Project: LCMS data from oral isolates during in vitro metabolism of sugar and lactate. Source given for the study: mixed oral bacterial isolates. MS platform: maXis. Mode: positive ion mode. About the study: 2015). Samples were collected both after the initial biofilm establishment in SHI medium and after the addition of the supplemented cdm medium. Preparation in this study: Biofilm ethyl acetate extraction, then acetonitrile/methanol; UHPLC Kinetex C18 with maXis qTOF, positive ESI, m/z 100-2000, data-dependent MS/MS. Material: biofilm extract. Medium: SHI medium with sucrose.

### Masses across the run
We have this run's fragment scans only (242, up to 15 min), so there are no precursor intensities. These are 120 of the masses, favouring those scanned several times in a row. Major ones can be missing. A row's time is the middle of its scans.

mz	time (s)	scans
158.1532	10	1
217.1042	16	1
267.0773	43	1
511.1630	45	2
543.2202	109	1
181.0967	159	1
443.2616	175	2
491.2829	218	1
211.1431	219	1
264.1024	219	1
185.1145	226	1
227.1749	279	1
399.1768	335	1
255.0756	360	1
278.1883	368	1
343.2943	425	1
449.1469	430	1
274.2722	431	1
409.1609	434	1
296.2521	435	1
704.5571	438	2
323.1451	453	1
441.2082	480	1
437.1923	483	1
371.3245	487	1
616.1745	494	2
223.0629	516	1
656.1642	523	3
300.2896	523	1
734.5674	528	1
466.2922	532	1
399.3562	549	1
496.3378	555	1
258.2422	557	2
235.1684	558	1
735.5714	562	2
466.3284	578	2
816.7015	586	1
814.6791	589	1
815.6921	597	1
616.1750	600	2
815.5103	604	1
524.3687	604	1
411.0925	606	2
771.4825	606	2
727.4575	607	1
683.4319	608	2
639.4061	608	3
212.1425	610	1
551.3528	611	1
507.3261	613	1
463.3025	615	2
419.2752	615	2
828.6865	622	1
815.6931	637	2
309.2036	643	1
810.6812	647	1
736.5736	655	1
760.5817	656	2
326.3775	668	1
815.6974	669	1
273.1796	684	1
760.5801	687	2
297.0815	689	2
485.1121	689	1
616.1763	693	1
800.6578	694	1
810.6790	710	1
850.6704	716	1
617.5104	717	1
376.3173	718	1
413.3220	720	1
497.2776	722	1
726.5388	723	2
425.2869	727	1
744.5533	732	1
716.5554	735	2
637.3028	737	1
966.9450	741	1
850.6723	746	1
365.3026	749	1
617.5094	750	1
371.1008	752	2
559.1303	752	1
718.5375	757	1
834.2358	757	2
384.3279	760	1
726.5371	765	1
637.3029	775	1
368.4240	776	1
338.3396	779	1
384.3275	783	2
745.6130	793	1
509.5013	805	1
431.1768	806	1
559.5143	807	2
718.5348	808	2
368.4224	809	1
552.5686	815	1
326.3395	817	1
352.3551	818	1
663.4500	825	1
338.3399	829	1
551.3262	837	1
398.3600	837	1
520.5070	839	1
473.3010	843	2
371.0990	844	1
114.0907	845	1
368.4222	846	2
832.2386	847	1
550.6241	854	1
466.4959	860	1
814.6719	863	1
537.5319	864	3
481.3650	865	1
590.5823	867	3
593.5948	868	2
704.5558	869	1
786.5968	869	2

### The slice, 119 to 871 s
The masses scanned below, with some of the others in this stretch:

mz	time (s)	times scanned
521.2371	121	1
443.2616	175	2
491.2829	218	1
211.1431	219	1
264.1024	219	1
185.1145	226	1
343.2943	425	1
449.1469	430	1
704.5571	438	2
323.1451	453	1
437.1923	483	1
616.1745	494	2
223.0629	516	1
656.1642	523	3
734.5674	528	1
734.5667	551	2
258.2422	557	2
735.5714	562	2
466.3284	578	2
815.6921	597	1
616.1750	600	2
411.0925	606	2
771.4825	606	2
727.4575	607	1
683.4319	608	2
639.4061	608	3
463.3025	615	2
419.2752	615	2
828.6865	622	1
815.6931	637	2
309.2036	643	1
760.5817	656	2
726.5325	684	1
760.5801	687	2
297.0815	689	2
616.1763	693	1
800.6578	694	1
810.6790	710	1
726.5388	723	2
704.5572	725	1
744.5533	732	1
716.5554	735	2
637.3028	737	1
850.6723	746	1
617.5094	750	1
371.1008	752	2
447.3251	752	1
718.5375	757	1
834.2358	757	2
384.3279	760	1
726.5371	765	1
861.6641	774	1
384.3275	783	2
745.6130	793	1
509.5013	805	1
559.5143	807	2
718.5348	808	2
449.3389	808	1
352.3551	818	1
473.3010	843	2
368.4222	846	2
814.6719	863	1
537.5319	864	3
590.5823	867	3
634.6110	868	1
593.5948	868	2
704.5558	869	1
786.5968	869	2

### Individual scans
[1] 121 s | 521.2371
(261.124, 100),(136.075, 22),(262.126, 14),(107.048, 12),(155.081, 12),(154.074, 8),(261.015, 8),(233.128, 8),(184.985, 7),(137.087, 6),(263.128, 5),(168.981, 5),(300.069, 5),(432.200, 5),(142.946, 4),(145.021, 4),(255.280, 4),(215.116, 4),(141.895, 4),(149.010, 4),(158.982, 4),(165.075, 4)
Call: Ion formula C28H33N4O6+; adduct and structure open. Likely class: Carboxylic acids and derivatives.
Peaks:
  107.048 C7H7O+
  136.075 C8H10NO+
  155.081 C7H11N2O2+
  165.075 C6H13O5+
  233.128 C13H17N2O2+

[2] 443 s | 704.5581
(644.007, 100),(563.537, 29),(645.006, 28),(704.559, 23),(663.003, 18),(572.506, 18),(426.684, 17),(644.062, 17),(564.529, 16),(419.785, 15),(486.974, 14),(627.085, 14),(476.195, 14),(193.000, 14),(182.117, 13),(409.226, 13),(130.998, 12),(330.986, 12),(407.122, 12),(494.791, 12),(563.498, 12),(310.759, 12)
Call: Losses from the precursor: C5H8O4 to 572.506, C2H8NO4P to 563.537.

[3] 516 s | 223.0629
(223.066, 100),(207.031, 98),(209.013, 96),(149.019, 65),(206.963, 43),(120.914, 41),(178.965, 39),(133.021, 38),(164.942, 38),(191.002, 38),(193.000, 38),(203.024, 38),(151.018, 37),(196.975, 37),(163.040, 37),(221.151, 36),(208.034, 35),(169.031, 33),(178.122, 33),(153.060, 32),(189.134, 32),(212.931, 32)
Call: Losses from the precursor: 3 H2O to 169.031, C2H4O2 to 163.040.

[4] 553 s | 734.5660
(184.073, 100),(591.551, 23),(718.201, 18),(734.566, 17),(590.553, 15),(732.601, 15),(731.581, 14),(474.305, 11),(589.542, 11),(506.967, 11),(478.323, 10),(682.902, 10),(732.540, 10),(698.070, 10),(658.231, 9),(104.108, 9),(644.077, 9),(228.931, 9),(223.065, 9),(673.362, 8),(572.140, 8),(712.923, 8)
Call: Small ions: 104.108 C5H14NO+. Tentative formulas, best first: C40H82NO6P2+ 0.08.

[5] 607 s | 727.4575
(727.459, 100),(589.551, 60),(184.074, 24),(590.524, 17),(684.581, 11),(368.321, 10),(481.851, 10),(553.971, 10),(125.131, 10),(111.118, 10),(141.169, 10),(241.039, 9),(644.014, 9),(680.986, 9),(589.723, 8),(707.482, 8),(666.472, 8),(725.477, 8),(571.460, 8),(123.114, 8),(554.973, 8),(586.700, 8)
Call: Small ions: 125.131 C9H17+, 111.118 C8H15+.

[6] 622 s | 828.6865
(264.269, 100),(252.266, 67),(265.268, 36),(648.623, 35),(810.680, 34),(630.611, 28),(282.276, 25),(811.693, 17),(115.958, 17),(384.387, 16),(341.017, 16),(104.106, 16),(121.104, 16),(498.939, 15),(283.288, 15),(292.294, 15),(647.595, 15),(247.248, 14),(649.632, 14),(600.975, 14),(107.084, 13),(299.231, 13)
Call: Losses from the precursor: C6H12O6 to 648.623. Small ions: 104.106 C5H14NO+. Commonly read as 104.106 (choline), though other structures fit.

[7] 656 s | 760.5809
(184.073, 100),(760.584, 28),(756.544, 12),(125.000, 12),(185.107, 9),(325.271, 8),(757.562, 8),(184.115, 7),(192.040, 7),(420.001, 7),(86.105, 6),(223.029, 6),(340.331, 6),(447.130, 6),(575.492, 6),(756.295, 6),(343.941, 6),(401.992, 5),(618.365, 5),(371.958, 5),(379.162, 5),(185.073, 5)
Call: Probably PC 34:1, C42H82NO8P, as [M+H]+.
Peaks:
  125.000 C2H6O4P+
  192.040 C6H11NO4P+
  325.271 C20H37O3+
  760.584 C42H83NO8P+ precursor

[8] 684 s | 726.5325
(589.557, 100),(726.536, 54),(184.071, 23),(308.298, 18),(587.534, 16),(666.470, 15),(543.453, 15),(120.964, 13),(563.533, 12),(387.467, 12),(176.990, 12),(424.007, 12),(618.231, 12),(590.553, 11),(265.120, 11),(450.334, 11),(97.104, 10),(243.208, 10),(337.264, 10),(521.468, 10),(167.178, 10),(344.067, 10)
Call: Ion formula probably C42H73NNaO7+. Another ion of the same compound would help confirm this.
Peaks:
  167.178 C12H23+
  184.071 C10H11NNaO+
  308.298 C20H38NO+
  450.334 C28H45NNaO2+
  563.533 C37H71O3+
  589.557 C39H73O3+
  666.470 C39H65NNaO6+ (loss of C3H8O)

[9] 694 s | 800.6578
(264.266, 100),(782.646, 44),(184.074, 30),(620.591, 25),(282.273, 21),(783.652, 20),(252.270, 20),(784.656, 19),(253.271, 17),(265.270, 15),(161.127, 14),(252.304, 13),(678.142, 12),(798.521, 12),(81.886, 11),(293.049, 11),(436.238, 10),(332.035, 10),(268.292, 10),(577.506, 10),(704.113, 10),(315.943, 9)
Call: Losses from the precursor: H2O to 782.646, C6H12O6 to 620.591.

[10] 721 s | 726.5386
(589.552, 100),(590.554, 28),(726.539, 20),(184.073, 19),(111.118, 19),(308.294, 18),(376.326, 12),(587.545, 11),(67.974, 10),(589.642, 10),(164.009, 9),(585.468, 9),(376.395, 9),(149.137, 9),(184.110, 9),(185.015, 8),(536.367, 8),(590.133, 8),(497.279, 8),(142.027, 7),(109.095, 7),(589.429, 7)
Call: A weak lead: PE O-34:1, C39H78NO7P, [M+Na]+. Another ion of the same compound would help confirm this.
Peaks:
  111.118 C8H15+
  376.395 C26H50N+
  589.552 C37H74NaO3+
  726.539 C39H78NNaO7P+ precursor

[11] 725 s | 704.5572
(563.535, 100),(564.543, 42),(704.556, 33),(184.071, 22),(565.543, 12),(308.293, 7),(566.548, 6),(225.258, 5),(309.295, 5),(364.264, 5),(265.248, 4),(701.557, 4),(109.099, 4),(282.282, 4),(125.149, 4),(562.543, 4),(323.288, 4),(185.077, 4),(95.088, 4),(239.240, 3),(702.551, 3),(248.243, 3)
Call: Appears at about the same time as scan 10, and the two masses fit one molecule, C39H78NO7P, as [M+Na]+ there and [M+H]+ here. The ion is then C39H79NO7P+.
Peaks:
  184.071 C5H15NO4P+
  225.258 C16H33+
  308.293 C20H38NO+
  563.535 C37H71O3+

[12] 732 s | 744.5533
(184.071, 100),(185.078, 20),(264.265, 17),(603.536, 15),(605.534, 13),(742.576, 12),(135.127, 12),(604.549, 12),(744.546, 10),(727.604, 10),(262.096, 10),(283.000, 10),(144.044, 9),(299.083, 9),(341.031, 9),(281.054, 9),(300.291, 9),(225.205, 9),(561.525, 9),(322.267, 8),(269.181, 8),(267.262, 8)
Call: Ion formula probably C41H79NO8P+.
Peaks:
  184.071 C5H15NO4P+
  264.265 C18H34N+
  300.291 C18H38NO2+
  561.525 C37H69O3+
  603.536 C39H71O4+
  744.546 C41H79NO8P+ precursor

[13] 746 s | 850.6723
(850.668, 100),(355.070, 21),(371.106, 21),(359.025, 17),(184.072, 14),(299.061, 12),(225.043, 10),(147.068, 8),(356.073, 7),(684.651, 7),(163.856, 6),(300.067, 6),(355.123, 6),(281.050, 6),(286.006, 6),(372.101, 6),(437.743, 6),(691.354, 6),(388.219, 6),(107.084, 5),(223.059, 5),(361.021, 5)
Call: Lipid: PC O-42:5 (C50H92NO7P, [M+H]+).
Peaks:
  107.084 C8H11+
  184.072 C5H15NO4P+
  850.668 C50H93NO7P+ precursor

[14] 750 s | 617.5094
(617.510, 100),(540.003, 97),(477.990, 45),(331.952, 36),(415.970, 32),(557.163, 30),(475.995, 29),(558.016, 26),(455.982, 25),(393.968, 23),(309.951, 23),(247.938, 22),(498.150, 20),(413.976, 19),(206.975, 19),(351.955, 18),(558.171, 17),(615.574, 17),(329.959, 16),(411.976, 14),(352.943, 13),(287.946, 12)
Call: Ion formula probably C37H70NaO5+. Another ion of the same compound would help confirm this. Some main peaks are unassigned, so the spectrum may be mixed.

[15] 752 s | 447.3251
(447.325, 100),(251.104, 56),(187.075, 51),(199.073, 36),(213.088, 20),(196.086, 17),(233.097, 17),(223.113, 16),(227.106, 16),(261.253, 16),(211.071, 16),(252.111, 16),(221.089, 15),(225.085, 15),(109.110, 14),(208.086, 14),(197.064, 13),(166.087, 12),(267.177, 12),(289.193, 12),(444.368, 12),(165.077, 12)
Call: Tentative formulas, best first: C26H43N2O4+ 0.11.

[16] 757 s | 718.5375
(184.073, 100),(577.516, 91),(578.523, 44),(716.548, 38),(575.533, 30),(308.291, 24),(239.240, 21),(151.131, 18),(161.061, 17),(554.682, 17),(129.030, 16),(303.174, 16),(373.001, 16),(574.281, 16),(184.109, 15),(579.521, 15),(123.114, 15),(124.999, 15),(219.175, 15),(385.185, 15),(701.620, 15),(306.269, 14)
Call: Ion formula probably C39H77NO8P+.
Peaks:
  124.999 C2H6O4P+
  129.030 C2H10O4P+
  161.061 C10H9O2+
  184.073 C5H15NO4P+
  184.109 C6H19NO3P+
  219.175 C15H23O+
  308.291 C20H38NO+
  577.516 C37H69O4+
  578.523 C33H73NO4P+

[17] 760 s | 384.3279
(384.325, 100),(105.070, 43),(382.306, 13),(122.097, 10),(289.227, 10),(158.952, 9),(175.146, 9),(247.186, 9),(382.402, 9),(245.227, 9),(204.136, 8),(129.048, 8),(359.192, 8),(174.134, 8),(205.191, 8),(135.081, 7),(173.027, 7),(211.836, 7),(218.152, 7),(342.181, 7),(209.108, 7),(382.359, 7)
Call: A weak lead: FA 18:2 amide of phenylethylamine, C26H41NO, [M+H]+.

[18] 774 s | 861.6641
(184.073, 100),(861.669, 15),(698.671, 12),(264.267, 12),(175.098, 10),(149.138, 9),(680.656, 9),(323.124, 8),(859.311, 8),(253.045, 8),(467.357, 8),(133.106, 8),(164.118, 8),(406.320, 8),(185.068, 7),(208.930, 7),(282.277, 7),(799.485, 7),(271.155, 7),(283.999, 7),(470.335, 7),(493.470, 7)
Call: Small ions: 149.138 C5H17N4O+.

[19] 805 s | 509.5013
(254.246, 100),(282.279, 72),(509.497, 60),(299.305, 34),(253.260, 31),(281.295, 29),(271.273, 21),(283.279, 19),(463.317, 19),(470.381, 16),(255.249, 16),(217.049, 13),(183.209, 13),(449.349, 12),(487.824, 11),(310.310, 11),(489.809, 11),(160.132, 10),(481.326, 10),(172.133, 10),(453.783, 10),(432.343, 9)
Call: Tentative formulas, best first: C32H65N2O2+ 0.13.

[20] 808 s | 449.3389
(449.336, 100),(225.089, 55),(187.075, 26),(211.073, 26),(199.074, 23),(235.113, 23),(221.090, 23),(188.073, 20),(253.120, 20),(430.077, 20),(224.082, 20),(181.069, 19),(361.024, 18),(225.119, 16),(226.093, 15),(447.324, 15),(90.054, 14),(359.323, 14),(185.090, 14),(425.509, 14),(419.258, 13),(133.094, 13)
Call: Small ions: 90.054 C3H8NO2+.

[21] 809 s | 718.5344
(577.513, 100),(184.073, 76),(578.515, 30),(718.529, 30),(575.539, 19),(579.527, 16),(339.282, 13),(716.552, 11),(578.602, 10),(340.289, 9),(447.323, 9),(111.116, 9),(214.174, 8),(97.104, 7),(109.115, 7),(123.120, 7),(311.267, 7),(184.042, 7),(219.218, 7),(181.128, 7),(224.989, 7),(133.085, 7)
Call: Ion formula probably C39H77NO8P+.
Peaks:
  111.116 C8H15+
  447.323 C24H48O5P+
  575.539 C38H71O3+
  718.529 C39H77NO8P+ precursor

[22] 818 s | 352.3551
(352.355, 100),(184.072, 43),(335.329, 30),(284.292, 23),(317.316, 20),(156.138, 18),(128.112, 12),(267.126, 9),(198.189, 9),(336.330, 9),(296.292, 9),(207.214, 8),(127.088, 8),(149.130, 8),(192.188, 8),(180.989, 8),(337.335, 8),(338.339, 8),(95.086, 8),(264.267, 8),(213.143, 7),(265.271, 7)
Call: Losses from the precursor: NH3 to 335.329, H2O + NH3 to 317.316, C4H8 to 296.292, C5H8 to 284.292. Small ions: 95.086 C7H11+.

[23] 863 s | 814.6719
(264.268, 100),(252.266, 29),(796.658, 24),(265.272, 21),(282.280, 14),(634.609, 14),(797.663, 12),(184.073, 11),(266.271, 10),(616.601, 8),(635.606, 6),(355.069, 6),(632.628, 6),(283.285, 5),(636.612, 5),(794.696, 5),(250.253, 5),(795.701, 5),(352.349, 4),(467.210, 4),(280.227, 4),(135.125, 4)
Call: [M+H]+ of HexCer 41:1;O3, C47H91NO9.
Peaks:
  250.253 C17H32N+
  252.266 C17H34N+
  264.268 C18H34N+
  282.280 C18H36NO+
  616.601 C41H78NO2+
  632.628 C42H82NO2+
  634.609 C41H80NO3+
  635.606 C45H79O+
  636.612 C44H78NO+
  796.658 C47H90NO8+ (loss of H2O)

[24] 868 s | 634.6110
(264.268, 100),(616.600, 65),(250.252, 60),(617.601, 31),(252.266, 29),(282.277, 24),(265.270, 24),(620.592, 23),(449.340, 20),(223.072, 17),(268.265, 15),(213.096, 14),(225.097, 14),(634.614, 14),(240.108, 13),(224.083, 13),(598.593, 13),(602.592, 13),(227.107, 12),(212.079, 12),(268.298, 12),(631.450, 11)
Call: Probably Cer 41:2;O2, C41H79NO3, as [M+H]+.
Peaks:
  250.252 C17H32N+
  252.266 C17H34N+
  264.268 C18H34N+
  268.265 C17H34NO+
  268.298 C18H38N+
  282.277 C18H36NO+
  598.593 C41H76NO+ (loss of 2 H2O)
  602.592 C40H76NO2+ (loss of CH4O)
  616.600 C41H78NO2+ (loss of H2O)
  620.592 C40H78NO3+ (loss of CH2)
  634.614 C41H80NO3+ precursor

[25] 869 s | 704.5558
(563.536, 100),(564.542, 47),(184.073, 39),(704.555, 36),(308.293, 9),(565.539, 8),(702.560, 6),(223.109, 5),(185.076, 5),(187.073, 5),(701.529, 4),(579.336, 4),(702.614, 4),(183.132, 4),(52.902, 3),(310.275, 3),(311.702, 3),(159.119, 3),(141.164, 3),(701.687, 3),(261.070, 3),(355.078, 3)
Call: Ion formula C39H79NO7P+; adduct and structure open.
Peaks:
  184.073 C5H15NO4P+
  308.293 C20H38NO+
  563.536 C37H71O3+
  704.555 C39H79NO7P+ precursor

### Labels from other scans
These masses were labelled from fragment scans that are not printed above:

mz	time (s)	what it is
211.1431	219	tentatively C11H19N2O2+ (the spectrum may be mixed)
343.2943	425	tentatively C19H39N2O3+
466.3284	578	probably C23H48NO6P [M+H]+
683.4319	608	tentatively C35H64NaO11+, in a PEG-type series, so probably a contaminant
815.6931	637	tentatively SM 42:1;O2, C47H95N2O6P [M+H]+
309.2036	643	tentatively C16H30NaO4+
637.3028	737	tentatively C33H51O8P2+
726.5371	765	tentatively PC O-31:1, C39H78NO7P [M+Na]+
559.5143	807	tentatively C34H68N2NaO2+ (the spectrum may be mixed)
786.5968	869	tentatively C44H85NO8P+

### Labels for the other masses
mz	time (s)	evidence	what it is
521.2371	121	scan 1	C28H33N4O6+
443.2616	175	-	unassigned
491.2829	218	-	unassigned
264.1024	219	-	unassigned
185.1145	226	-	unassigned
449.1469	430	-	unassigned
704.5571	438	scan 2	unassigned
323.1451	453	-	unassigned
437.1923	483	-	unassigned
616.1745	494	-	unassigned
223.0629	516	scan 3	unassigned
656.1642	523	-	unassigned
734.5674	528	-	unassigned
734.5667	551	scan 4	unassigned
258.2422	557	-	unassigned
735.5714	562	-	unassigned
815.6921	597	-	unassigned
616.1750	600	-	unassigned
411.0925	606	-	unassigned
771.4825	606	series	likely an ethoxylated polymer, one of a series with steps of C2H4O
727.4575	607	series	likely an ethoxylated polymer, one of a series with steps of C2H4O
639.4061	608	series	likely an ethoxylated polymer, one of a series with steps of C2H4O
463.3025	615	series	likely an ethoxylated polymer, one of a series with steps of C2H4O
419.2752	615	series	likely an ethoxylated polymer, one of a series with steps of C2H4O
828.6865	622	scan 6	unassigned
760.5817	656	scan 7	likely PC 34:1, C42H82NO8P [M+H]+
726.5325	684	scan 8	tentatively C42H73NNaO7+
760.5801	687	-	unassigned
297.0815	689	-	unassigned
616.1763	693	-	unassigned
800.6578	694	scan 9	unassigned
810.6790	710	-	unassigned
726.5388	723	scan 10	tentatively PE O-34:1, C39H78NO7P [M+Na]+
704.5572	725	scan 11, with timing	probably [M+H]+ of the molecule that gives 726.5388 (tentatively PE O-34:1)
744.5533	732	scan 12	tentatively C41H79NO8P+
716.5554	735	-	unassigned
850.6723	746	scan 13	PC O-42:5, C50H92NO7P [M+H]+
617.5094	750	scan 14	tentatively C37H70NaO5+ (the spectrum may be mixed)
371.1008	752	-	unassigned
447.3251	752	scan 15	unassigned
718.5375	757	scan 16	tentatively C39H77NO8P+
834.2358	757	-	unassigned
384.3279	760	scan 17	tentatively FA 18:2 amide of phenylethylamine, C26H41NO [M+H]+
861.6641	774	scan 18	unassigned
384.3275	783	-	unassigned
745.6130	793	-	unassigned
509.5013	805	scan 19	unassigned
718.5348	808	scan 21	tentatively C39H77NO8P+
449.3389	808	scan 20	unassigned
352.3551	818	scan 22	unassigned
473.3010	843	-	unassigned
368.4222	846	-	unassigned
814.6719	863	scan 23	HexCer 41:1;O3, C47H91NO9 [M+H]+
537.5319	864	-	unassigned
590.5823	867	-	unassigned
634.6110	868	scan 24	likely Cer 41:2;O2, C41H79NO3 [M+H]+
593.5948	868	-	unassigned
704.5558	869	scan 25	C39H79NO7P+

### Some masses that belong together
- At 723 s, 2 masses probably come from one molecule, tentatively PE O-34:1 (C39H78NO7P): 726.5388 [M+Na]+ and 704.5572 [M+H]+.